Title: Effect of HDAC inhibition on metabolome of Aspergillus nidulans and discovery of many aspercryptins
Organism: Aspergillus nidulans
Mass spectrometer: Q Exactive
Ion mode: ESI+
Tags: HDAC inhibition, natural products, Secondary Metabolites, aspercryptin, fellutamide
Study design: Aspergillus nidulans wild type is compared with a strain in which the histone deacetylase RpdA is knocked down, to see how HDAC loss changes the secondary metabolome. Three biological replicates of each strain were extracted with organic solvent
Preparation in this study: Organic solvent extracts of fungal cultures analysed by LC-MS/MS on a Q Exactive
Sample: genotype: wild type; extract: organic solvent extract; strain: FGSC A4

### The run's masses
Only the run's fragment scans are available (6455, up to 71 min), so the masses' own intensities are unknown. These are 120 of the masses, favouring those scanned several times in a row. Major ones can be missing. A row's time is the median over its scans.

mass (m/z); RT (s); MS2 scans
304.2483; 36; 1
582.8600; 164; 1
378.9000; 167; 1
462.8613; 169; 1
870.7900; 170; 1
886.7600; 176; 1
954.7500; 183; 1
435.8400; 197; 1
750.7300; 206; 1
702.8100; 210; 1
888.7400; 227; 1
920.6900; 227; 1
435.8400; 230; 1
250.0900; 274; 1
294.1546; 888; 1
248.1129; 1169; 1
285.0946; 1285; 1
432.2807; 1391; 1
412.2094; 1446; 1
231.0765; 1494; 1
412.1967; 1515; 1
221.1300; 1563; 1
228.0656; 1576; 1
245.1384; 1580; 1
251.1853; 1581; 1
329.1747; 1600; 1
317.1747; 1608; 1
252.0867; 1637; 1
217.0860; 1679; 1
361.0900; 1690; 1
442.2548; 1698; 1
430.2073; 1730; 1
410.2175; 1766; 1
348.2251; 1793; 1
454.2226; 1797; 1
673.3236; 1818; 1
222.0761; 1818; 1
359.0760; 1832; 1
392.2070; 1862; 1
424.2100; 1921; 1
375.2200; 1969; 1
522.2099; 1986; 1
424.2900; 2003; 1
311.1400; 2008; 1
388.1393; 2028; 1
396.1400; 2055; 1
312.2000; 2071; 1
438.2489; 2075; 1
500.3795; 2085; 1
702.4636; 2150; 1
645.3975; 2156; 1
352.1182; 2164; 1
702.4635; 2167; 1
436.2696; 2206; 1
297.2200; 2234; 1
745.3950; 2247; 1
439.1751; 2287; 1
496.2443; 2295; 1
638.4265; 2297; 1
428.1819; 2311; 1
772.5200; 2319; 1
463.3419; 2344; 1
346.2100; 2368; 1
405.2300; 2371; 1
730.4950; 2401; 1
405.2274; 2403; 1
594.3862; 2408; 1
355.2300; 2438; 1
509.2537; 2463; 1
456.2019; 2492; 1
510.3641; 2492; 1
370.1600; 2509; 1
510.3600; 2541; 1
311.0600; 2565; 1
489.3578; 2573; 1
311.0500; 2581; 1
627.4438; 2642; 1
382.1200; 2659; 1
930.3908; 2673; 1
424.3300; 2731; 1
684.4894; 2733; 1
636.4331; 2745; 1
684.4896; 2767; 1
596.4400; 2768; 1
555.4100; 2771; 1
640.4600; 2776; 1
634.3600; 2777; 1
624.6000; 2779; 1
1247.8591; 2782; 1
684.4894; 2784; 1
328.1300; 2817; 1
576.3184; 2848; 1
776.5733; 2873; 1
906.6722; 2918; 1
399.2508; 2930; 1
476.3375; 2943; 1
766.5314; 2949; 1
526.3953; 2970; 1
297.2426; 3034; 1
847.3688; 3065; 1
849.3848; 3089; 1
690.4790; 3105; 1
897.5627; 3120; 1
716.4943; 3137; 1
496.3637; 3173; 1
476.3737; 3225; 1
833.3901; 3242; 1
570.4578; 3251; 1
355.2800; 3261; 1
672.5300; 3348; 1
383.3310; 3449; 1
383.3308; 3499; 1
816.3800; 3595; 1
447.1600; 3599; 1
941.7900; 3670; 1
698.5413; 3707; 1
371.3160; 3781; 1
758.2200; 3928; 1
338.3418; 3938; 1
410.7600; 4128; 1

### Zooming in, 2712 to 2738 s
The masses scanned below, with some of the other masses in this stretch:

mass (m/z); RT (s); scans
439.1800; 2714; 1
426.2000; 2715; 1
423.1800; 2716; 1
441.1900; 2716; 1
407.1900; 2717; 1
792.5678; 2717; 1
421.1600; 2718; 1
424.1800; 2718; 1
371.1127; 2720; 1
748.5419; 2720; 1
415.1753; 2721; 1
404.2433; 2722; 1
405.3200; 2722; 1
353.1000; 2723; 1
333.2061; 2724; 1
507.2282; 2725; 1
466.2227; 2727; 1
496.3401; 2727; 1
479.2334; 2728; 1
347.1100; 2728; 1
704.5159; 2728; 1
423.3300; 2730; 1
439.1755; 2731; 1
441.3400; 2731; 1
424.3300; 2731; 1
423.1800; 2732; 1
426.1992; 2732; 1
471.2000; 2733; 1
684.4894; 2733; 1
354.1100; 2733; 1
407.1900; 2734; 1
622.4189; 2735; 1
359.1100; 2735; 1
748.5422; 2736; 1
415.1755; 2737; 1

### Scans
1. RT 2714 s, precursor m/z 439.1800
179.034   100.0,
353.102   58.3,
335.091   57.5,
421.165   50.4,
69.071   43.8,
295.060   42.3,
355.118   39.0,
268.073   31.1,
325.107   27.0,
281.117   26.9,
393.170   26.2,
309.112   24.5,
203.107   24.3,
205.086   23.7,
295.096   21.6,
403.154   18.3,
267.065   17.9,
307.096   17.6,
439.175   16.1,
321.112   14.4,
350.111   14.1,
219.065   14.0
Likely metal adduct ion.

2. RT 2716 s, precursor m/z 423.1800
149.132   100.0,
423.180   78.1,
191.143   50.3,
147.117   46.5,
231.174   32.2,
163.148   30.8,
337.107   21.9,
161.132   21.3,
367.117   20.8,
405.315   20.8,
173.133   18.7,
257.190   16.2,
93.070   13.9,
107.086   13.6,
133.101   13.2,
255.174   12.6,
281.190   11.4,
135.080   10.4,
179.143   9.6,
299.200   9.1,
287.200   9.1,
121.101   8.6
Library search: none. Formula candidates: C25H27O6+ 0.83. If C25H27O6+: fragments: 367.117 C21H19O6+, 337.107 C20H17O5+, 255.174 C18H23O+, 191.143 C13H19O+, 179.143 C12H19O+, 173.133 C13H17+, 163.148 C12H19+, 161.132 C12H17+, 149.132 C11H17+, 147.117 C11H15+, 135.080 C9H11O+, 133.101 C10H13+, 121.101 C9H13+, 107.086 C8H11+, 93.070 C7H9+. Mass differences fit C4H8 to 367.117.

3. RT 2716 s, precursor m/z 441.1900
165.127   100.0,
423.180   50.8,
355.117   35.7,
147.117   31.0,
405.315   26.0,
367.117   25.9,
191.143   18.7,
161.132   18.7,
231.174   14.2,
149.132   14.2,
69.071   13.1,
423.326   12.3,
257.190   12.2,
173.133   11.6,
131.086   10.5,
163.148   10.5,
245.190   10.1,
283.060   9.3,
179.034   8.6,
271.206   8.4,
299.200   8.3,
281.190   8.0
Tentative composition C25H29O7+. This spectrum alone may not be enough to confirm it.
Assigned peaks:
m/z 423.180 C25H27O6+ loss of H2O
m/z 367.117 C21H19O6+ loss of C4H10O
m/z 355.117 C20H19O6+ loss of C5H10O
m/z 283.060 C16H11O5+
m/z 281.190 C20H25O+
m/z 257.190 C18H25O+
m/z 245.190 C17H25O+
m/z 231.174 C16H23O+
m/z 191.143 C13H19O+
m/z 179.034 C9H7O4+
m/z 173.133 C13H17+
m/z 165.127 C11H17O+
m/z 163.148 C12H19+
m/z 161.132 C12H17+
m/z 149.132 C11H17+
m/z 147.117 C11H15+
m/z 131.086 C10H11+
m/z 69.071 C5H9+

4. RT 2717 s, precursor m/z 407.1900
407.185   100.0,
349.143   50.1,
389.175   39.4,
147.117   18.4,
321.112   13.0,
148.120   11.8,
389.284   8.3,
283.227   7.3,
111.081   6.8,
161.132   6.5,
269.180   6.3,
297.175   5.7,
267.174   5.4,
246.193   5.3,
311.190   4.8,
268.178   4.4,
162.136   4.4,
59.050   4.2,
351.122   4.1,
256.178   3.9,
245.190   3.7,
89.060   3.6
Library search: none. No confident formula. Fragments with one fitting formula: 161.132 C12H17+, 147.117 C11H15+, 111.081 C7H11O+, 89.060 C4H9O2+, 59.050 C3H7O+.

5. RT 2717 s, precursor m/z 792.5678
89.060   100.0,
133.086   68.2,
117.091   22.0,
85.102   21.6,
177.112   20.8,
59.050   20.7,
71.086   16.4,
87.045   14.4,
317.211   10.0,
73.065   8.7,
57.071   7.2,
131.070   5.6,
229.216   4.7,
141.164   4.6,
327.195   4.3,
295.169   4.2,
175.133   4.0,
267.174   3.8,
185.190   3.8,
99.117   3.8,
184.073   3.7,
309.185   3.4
[M+NH4]+ of C38H78O15; a weak lead is CCCCCCCCCCOCCOCCOCCOCCOCCOCCOCCOCCOCCOCCOCCOCCOCCOCCO or something close to it. Likely class: Organooxygen compounds.
Assigned peaks:
m/z 327.195 C21H27O3+
m/z 317.211 C20H29O3+
m/z 295.169 C20H23O2+
m/z 229.216 C14H29O2+
m/z 177.112 C8H17O4+
m/z 141.164 C10H21+
m/z 133.086 C6H13O3+
m/z 131.070 C6H11O3+
m/z 117.091 C6H13O2+
m/z 89.060 C4H9O2+
m/z 87.045 C4H7O2+
m/z 85.102 C6H13+
m/z 73.065 C4H9O+
m/z 71.086 C5H11+
m/z 59.050 C3H7O+
m/z 57.071 C4H9+

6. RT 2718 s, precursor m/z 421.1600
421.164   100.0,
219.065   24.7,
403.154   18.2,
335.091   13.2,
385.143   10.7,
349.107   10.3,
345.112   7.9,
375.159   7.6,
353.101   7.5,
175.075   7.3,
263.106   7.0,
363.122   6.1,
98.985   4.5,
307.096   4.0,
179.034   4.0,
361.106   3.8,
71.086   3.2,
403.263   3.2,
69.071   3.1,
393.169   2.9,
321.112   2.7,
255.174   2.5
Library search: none. No confident formula. Fragments with one fitting formula: 71.086 C5H11+, 69.071 C5H9+.

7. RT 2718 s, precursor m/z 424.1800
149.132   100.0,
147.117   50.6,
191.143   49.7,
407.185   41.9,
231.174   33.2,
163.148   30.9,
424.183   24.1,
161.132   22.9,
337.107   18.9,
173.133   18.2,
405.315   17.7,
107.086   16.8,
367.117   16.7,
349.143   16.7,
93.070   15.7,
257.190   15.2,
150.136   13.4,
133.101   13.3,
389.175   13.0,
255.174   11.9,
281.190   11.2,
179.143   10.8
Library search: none. No confident formula. Fragments with one fitting formula: 173.133 C13H17+, 163.148 C12H19+, 161.132 C12H17+, 149.132 C11H17+, 147.117 C11H15+, 133.101 C10H13+, 107.086 C8H11+, 93.070 C7H9+.

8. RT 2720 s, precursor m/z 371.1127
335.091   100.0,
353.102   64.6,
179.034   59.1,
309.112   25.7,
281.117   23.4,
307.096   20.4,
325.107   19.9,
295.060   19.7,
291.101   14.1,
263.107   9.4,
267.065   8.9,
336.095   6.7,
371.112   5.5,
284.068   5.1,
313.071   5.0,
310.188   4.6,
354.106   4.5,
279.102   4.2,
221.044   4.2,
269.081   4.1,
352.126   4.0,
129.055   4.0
Likely formula C20H18O7 ([M+H]+, ion C20H19O7+).
Assigned peaks:
m/z 371.112 precursor
m/z 353.102 C20H17O6+ loss of H2O
m/z 335.091 C20H15O5+ loss of 2 H2O
m/z 325.107 C19H17O5+ loss of CH2O2
m/z 313.071 C17H13O6+ loss of C3H6O
m/z 309.112 C19H17O4+ loss of CH2O3
m/z 307.096 C19H15O4+ loss of CH2O2 + H2O
m/z 295.060 C17H11O5+ loss of C3H8O2
m/z 291.101 C19H15O3+ loss of CH4O4
m/z 281.117 C18H17O3+ loss of C2H2O4
m/z 279.102 C18H15O3+ loss of C2H4O4
m/z 269.081 C16H13O4+
m/z 267.065 C16H11O4+
m/z 263.107 C18H15O2+
m/z 221.044 C11H9O5+
m/z 179.034 C9H7O4+

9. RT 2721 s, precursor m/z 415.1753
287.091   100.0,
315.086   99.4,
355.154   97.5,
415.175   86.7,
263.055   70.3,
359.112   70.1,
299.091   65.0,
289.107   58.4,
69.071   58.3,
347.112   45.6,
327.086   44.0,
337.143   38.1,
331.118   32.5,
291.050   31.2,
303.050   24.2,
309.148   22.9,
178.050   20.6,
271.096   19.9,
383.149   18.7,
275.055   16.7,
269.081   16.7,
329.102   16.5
Ion formula C23H27O7+; adduct and structure open. Likely class: Prenol lipids.
Assigned peaks:
m/z 415.175 precursor
m/z 383.149 C22H23O6+ loss of CH4O
m/z 359.112 C19H19O7+ loss of C4H8
m/z 355.154 C21H23O5+ loss of C2H4O2
m/z 347.112 C18H19O7+ loss of C5H8
m/z 337.143 C21H21O4+ loss of C2H6O3
m/z 331.118 C18H19O6+ loss of C5H8O
m/z 329.102 C18H17O6+ loss of C5H10O
m/z 327.086 C18H15O6+ loss of C5H12O
m/z 315.086 C17H15O6+
m/z 309.148 C20H21O3+
m/z 303.050 C15H11O7+
m/z 299.091 C17H15O5+
m/z 291.050 C14H11O7+
m/z 289.107 C16H17O5+
m/z 287.091 C16H15O5+
m/z 275.055 C14H11O6+
m/z 271.096 C16H15O4+
m/z 269.081 C16H13O4+
m/z 263.055 C13H11O6+
m/z 69.071 C5H9+

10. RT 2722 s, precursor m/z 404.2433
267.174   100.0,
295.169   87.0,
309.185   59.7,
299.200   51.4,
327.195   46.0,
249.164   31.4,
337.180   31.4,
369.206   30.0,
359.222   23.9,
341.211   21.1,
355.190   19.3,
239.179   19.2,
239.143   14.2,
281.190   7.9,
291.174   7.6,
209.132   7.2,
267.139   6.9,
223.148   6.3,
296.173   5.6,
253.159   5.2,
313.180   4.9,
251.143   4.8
Likely formula C23H30O5 ([M+NH4]+, ion C23H34NO5+). Likely class: Prenol lipids.
Candidates for C23H30O5 [M+NH4]+, with the chance of each:
0.10 C=C1CC23CC1(C)CCC2C12CCC(C(C)=O)C(C)(C(=O)O1)C2C3C(=O)OC
0.03 C=C1CC23CC1CCC2C12CCC(OC(C)=O)C(C)(C(=O)C1)C2C3C(=O)OC
0.87 other
Assigned peaks:
m/z 369.206 C23H29O4+ loss of H2O + NH3
m/z 359.222 C22H31O4+ loss of CH3NO
m/z 355.190 C22H27O4+
m/z 341.211 C22H29O3+ loss of CH5NO2
m/z 337.180 C22H25O3+
m/z 327.195 C21H27O3+ loss of C2H7NO2
m/z 313.180 C20H25O3+ loss of C3H9NO2
m/z 309.185 C21H25O2+
m/z 299.200 C20H27O2+
m/z 295.169 C20H23O2+
m/z 291.174 C21H23O+
m/z 281.190 C20H25O+
m/z 267.174 C19H23O+
m/z 253.159 C18H21O+
m/z 239.179 C18H23+
m/z 239.143 C17H19O+
m/z 223.148 C17H19+
m/z 209.132 C16H17+

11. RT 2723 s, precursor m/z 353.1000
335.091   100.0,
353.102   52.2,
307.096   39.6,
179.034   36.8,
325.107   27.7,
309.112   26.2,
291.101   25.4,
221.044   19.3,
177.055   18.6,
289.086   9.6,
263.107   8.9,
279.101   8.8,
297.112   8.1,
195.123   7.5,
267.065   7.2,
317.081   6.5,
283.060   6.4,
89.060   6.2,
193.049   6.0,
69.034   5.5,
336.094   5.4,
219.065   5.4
Tentative composition C20H17O6+. This ion alone may not settle the call.
Assigned peaks:
m/z 353.102 precursor
m/z 335.091 C20H15O5+ loss of H2O
m/z 325.107 C19H17O5+ loss of CO
m/z 317.081 C20H13O4+ loss of 2 H2O
m/z 309.112 C19H17O4+ loss of CO2
m/z 307.096 C19H15O4+ loss of CH2O2
m/z 297.112 C18H17O4+ loss of C2O2
m/z 291.101 C19H15O3+ loss of CH2O3
m/z 289.086 C19H13O3+ loss of CH2O2 + H2O
m/z 283.060 C16H11O5+ loss of C4H6O
m/z 279.101 C18H15O3+ loss of C2H2O3
m/z 267.065 C16H11O4+ loss of C4H6O2
m/z 263.107 C18H15O2+ loss of C2H2O4
m/z 221.044 C11H9O5+
m/z 219.065 C12H11O4+
m/z 193.049 C10H9O4+
m/z 179.034 C9H7O4+
m/z 177.055 C10H9O3+
m/z 89.060 C4H9O2+
m/z 69.034 C4H5O+

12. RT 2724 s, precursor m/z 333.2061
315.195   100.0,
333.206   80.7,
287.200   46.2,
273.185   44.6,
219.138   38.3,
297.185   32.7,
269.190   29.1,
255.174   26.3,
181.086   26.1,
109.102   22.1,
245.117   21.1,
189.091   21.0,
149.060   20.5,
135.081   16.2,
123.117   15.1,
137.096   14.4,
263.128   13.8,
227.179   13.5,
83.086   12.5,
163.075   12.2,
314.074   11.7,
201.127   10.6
Ion formula C20H29O4+; adduct and structure open.
Assigned peaks:
m/z 333.206 precursor
m/z 315.195 C20H27O3+ loss of H2O
m/z 297.185 C20H25O2+ loss of 2 H2O
m/z 287.200 C19H27O2+ loss of CH2O2
m/z 273.185 C18H25O2+ loss of C2H4O2
m/z 269.190 C19H25O+ loss of CH2O2 + H2O
m/z 263.128 C15H19O4+ loss of C5H10
m/z 255.174 C18H23O+ loss of C2H6O3
m/z 245.117 C15H17O3+ loss of C5H12O
m/z 227.179 C17H23+
m/z 219.138 C14H19O2+
m/z 201.127 C14H17O+
m/z 189.091 C12H13O2+
m/z 181.086 C10H13O3+
m/z 163.075 C10H11O2+
m/z 149.060 C9H9O2+
m/z 137.096 C9H13O+
m/z 135.081 C9H11O+
m/z 123.117 C9H15+
m/z 109.102 C8H13+
m/z 83.086 C6H11+

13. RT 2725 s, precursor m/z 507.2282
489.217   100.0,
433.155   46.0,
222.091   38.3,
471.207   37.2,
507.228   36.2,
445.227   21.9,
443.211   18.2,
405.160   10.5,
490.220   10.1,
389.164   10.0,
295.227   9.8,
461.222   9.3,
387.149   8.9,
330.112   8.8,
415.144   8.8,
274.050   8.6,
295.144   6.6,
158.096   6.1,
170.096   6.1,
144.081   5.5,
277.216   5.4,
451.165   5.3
Likely formula C32H30N2O4 ([M+H]+, ion C32H31N2O4+).
Assigned peaks:
m/z 507.228 precursor
m/z 489.217 C32H29N2O3+ loss of H2O
m/z 471.207 C32H27N2O2+ loss of 2 H2O
m/z 461.222 C31H29N2O2+ loss of CH2O2
m/z 451.165 C28H23N2O4+ loss of C4H8
m/z 445.227 C31H29N2O+ loss of CH2O3
m/z 443.211 C31H27N2O+ loss of CH2O2 + H2O
m/z 433.155 C28H21N2O3+ loss of C4H10O
m/z 405.160 C27H21N2O2+
m/z 389.164 C27H21N2O+
m/z 387.149 C27H19N2O+
m/z 330.112 C21H16NO3+
m/z 295.144 C18H19N2O2+
m/z 222.091 C15H12NO+
m/z 170.096 C12H12N+
m/z 158.096 C11H12N+
m/z 144.081 C10H10N+

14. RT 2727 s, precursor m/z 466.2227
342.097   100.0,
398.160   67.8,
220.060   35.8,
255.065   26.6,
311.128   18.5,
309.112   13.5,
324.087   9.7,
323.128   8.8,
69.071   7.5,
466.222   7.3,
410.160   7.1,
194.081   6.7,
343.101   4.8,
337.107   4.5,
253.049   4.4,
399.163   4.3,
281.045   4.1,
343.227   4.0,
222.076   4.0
Likely formula C27H31NO6 ([M+H]+, ion C27H32NO6+).
Assigned peaks:
m/z 466.222 precursor
m/z 410.160 C23H24NO6+ loss of C4H8
m/z 398.160 C22H24NO6+ loss of C5H8
m/z 342.097 C18H16NO6+
m/z 337.107 C20H17O5+
m/z 324.087 C18H14NO5+
m/z 323.128 C20H19O4+
m/z 311.128 C19H19O4+
m/z 309.112 C19H17O4+
m/z 281.045 C16H9O5+
m/z 255.065 C15H11O4+
m/z 253.049 C15H9O4+
m/z 220.060 C11H10NO4+
m/z 194.081 C10H12NO3+
m/z 69.071 C5H9+

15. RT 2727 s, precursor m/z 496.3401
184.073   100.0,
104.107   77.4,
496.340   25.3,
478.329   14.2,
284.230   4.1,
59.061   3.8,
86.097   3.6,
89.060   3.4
[M+H]+ of LPC 16:0, C24H50NO7P (rule-based lipid annotation).
Assigned peaks:
m/z 496.340 precursor
m/z 478.329 C24H49NO6P+ loss of H2O
m/z 184.073 C5H15NO4P+
m/z 104.107 C5H14NO+

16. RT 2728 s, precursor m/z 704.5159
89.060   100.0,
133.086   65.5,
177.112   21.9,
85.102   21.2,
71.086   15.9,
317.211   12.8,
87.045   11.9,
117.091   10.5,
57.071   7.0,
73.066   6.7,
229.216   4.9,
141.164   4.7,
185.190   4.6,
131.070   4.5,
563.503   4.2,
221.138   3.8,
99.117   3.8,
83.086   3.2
[M+NH4]+ of C34H70O13; a weak lead is CCCCCCCCCCOCCOCCOCCOCCOCCOCCOCCOCCOCCOCCOCCOCCO or something close to it. Likely class: Organooxygen compounds.
Assigned peaks:
m/z 317.211 C20H29O3+
m/z 229.216 C14H29O2+
m/z 185.190 C12H25O+
m/z 177.112 C8H17O4+
m/z 141.164 C10H21+
m/z 133.086 C6H13O3+
m/z 131.070 C6H11O3+
m/z 117.091 C6H13O2+
m/z 89.060 C4H9O2+
m/z 87.045 C4H7O2+
m/z 85.102 C6H13+
m/z 73.066 C4H9O+
m/z 71.086 C5H11+
m/z 57.071 C4H9+

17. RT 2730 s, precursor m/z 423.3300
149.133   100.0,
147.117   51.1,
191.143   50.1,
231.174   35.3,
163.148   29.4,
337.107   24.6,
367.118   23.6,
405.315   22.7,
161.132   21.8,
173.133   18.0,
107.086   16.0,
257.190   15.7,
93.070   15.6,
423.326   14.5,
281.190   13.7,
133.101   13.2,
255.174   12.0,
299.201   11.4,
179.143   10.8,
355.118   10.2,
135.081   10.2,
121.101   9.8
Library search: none. Formula candidates: C26H47O2S+ 0.59; C22H47O7+ 0.13. Top candidate: [M+H]+ of C26H46O2S. If C26H47O2S+: assigned product ions: 231.174 C16H23O+, 191.143 C13H19O+, 179.143 C12H19O+, 173.133 C13H17+, 163.148 C12H19+, 161.132 C12H17+, 149.133 C11H17+, 147.117 C11H15+, 135.081 C9H11O+, 133.101 C10H13+, 121.101 C9H13+, 107.086 C8H11+, 93.070 C7H9+.

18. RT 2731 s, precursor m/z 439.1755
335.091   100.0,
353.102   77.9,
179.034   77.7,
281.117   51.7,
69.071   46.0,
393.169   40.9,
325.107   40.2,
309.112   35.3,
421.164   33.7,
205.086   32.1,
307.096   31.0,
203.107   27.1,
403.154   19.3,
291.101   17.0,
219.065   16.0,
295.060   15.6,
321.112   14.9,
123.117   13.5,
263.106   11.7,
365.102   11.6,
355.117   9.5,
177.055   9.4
Ion formula C25H27O7+; adduct and structure open.
Assigned peaks:
m/z 421.164 C25H25O6+ loss of H2O
m/z 403.154 C25H23O5+ loss of 2 H2O
m/z 393.169 C24H25O5+ loss of CH2O2
m/z 365.102 C21H17O6+ loss of C4H10O
m/z 355.117 C20H19O6+ loss of C5H8O
m/z 353.102 C20H17O6+ loss of C5H10O
m/z 335.091 C20H15O5+
m/z 325.107 C19H17O5+
m/z 321.112 C20H17O4+
m/z 309.112 C19H17O4+
m/z 307.096 C19H15O4+
m/z 295.060 C17H11O5+
m/z 291.101 C19H15O3+
m/z 281.117 C18H17O3+
m/z 263.106 C18H15O2+
m/z 219.065 C12H11O4+
m/z 205.086 C12H13O3+
m/z 203.107 C13H15O2+
m/z 179.034 C9H7O4+
m/z 177.055 C10H9O3+
m/z 123.117 C9H15+
m/z 69.071 C5H9+

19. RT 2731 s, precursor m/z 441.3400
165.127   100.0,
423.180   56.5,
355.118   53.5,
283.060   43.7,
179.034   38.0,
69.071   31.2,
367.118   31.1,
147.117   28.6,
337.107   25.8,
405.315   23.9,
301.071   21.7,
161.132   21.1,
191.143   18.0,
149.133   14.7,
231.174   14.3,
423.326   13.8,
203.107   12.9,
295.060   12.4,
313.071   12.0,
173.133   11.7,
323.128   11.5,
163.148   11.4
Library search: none. No confident formula. Fragments with one fitting formula: 173.133 C13H17+, 163.148 C12H19+, 161.132 C12H17+, 149.133 C11H17+, 147.117 C11H15+, 69.071 C5H9+.

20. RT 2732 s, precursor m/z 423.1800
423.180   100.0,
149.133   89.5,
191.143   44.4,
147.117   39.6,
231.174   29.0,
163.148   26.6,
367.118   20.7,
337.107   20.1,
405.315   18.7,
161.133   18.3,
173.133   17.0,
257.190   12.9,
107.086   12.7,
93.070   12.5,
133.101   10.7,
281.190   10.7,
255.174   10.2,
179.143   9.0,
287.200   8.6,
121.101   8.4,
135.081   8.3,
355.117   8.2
Tentative composition C25H27O6+.
Assigned peaks:
m/z 423.180 precursor
m/z 367.118 C21H19O6+ loss of C4H8
m/z 355.117 C20H19O6+ loss of C5H8
m/z 337.107 C20H17O5+ loss of C5H10O
m/z 255.174 C18H23O+
m/z 191.143 C13H19O+
m/z 179.143 C12H19O+
m/z 173.133 C13H17+
m/z 163.148 C12H19+
m/z 161.133 C12H17+
m/z 149.133 C11H17+
m/z 147.117 C11H15+
m/z 135.081 C9H11O+
m/z 133.101 C10H13+
m/z 121.101 C9H13+
m/z 107.086 C8H11+
m/z 93.070 C7H9+

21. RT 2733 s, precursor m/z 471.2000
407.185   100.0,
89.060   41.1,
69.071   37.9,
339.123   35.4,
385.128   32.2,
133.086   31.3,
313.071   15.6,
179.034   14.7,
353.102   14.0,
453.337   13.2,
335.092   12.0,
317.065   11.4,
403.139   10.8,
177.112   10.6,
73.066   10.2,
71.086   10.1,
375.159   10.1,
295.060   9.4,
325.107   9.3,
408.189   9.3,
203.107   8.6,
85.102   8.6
Likely formula C26H30O8 ([M+H]+, ion C26H31O8+).
Assigned peaks:
m/z 407.185 C25H27O5+ loss of CH2O2 + H2O
m/z 403.139 C21H23O8+ loss of C5H8
m/z 385.128 C21H21O7+ loss of C5H10O
m/z 375.159 C24H23O4+
m/z 353.102 C20H17O6+
m/z 339.123 C20H19O5+
m/z 325.107 C19H17O5+
m/z 317.065 C16H13O7+
m/z 313.071 C17H13O6+
m/z 295.060 C17H11O5+
m/z 203.107 C13H15O2+
m/z 179.034 C9H7O4+
m/z 177.112 C8H17O4+
m/z 133.086 C6H13O3+
m/z 89.060 C4H9O2+
m/z 85.102 C6H13+
m/z 73.066 C4H9O+
m/z 71.086 C5H11+
m/z 69.071 C5H9+

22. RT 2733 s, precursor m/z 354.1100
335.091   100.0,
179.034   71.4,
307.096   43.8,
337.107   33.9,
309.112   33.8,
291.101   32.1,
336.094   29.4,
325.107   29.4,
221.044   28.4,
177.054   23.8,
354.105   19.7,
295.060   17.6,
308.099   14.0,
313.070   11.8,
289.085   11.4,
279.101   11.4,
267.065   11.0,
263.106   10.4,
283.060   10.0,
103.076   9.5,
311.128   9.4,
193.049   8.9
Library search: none. No confident formula. Fragments with one fitting formula: 103.076 C5H11O2+.

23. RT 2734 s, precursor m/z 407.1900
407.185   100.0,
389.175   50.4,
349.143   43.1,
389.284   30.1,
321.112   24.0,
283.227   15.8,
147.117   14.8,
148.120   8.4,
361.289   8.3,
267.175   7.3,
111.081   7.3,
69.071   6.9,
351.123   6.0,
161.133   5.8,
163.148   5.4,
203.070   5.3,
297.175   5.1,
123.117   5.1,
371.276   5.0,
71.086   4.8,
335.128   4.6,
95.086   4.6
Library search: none. No confident formula. Fragments with one fitting formula: 163.148 C12H19+, 161.133 C12H17+, 147.117 C11H15+, 123.117 C9H15+, 111.081 C7H11O+, 95.086 C7H11+, 71.086 C5H11+, 69.071 C5H9+.

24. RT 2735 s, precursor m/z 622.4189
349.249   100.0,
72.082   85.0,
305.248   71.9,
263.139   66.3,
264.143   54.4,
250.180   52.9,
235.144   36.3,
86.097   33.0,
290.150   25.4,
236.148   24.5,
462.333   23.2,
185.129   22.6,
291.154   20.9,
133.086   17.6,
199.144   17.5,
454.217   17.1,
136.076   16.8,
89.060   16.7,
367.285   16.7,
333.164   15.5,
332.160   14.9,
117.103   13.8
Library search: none. No confident formula. Fragments with one fitting formula: 117.103 C5H13N2O+, 89.060 C4H9O2+, 86.097 C5H12N+, 72.082 C4H10N+. Possible markers: 89.060 (polyethylene glycol unit), 86.097 (leucine or isoleucine immonium).

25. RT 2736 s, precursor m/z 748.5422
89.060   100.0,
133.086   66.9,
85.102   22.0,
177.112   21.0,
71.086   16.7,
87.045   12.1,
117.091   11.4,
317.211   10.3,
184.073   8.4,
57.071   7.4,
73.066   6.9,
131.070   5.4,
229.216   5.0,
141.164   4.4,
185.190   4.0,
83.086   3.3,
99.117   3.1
[M+NH4]+ of C36H74O14; a weak lead is CCCCCCCCCCOCCOCCOCCOCCOCCOCCOCCOCCOCCOCCOCCOCCOCCO or something close to it. Likely class: Organooxygen compounds.
Assigned peaks:
m/z 317.211 C20H29O3+
m/z 229.216 C14H29O2+
m/z 185.190 C12H25O+
m/z 177.112 C8H17O4+
m/z 141.164 C10H21+
m/z 133.086 C6H13O3+
m/z 131.070 C6H11O3+
m/z 117.091 C6H13O2+
m/z 89.060 C4H9O2+
m/z 87.045 C4H7O2+
m/z 85.102 C6H13+
m/z 73.066 C4H9O+
m/z 71.086 C5H11+
m/z 57.071 C4H9+

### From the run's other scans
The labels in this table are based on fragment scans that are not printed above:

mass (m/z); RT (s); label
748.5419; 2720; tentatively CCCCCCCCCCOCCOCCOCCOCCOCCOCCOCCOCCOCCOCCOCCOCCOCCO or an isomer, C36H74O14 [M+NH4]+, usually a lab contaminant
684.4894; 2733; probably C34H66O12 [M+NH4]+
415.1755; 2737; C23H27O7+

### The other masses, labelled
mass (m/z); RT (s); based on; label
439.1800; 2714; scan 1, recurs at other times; probably a metal adduct ion (perhaps background, or a peak's tail)
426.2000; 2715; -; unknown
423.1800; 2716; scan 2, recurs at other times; unknown (perhaps background, or a peak's tail)
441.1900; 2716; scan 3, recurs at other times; tentatively C25H29O7+ (perhaps background, or a peak's tail)
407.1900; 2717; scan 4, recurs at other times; unknown (perhaps background, or a peak's tail)
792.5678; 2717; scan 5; tentatively CCCCCCCCCCOCCOCCOCCOCCOCCOCCOCCOCCOCCOCCOCCOCCOCCOCCO or an isomer, C38H78O15 [M+NH4]+, usually a lab contaminant
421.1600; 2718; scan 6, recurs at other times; unknown (perhaps background, or a peak's tail)
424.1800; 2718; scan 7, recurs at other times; unknown (perhaps background, or a peak's tail)
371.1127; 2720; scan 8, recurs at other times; probably C20H18O7 [M+H]+ (perhaps background, or a peak's tail)
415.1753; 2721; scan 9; C23H27O7+
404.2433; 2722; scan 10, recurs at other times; probably C23H30O5 [M+NH4]+ (perhaps background, or a peak's tail)
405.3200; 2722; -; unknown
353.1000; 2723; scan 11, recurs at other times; tentatively C20H17O6+ (perhaps background, or a peak's tail)
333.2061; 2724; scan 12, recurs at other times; C20H29O4+ (perhaps background, or a peak's tail)
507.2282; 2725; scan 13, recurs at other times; probably C32H30N2O4 [M+H]+ (perhaps background, or a peak's tail)
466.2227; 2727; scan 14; probably C27H31NO6 [M+H]+
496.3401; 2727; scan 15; LPC 16:0, C24H50NO7P [M+H]+
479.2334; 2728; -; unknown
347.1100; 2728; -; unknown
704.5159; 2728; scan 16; tentatively CCCCCCCCCCOCCOCCOCCOCCOCCOCCOCCOCCOCCOCCOCCOCCO or an isomer, C34H70O13 [M+NH4]+, usually a lab contaminant
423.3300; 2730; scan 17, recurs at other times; unknown (perhaps background, or a peak's tail)
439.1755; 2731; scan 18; C25H27O7+
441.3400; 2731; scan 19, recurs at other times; unknown (perhaps background, or a peak's tail)
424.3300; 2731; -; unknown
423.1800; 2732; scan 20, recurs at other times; tentatively C25H27O6+ (perhaps background, or a peak's tail)
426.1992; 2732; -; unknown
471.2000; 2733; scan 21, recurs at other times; probably C26H30O8 [M+H]+ (perhaps background, or a peak's tail)
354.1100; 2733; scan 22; unknown
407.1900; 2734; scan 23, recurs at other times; unknown (perhaps background, or a peak's tail)
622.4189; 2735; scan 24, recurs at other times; unknown (perhaps background, or a peak's tail)
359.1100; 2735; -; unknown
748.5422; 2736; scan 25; tentatively CCCCCCCCCCOCCOCCOCCOCCOCCOCCOCCOCCOCCOCCOCCOCCOCCO or an isomer, C36H74O14 [M+NH4]+, usually a lab contaminant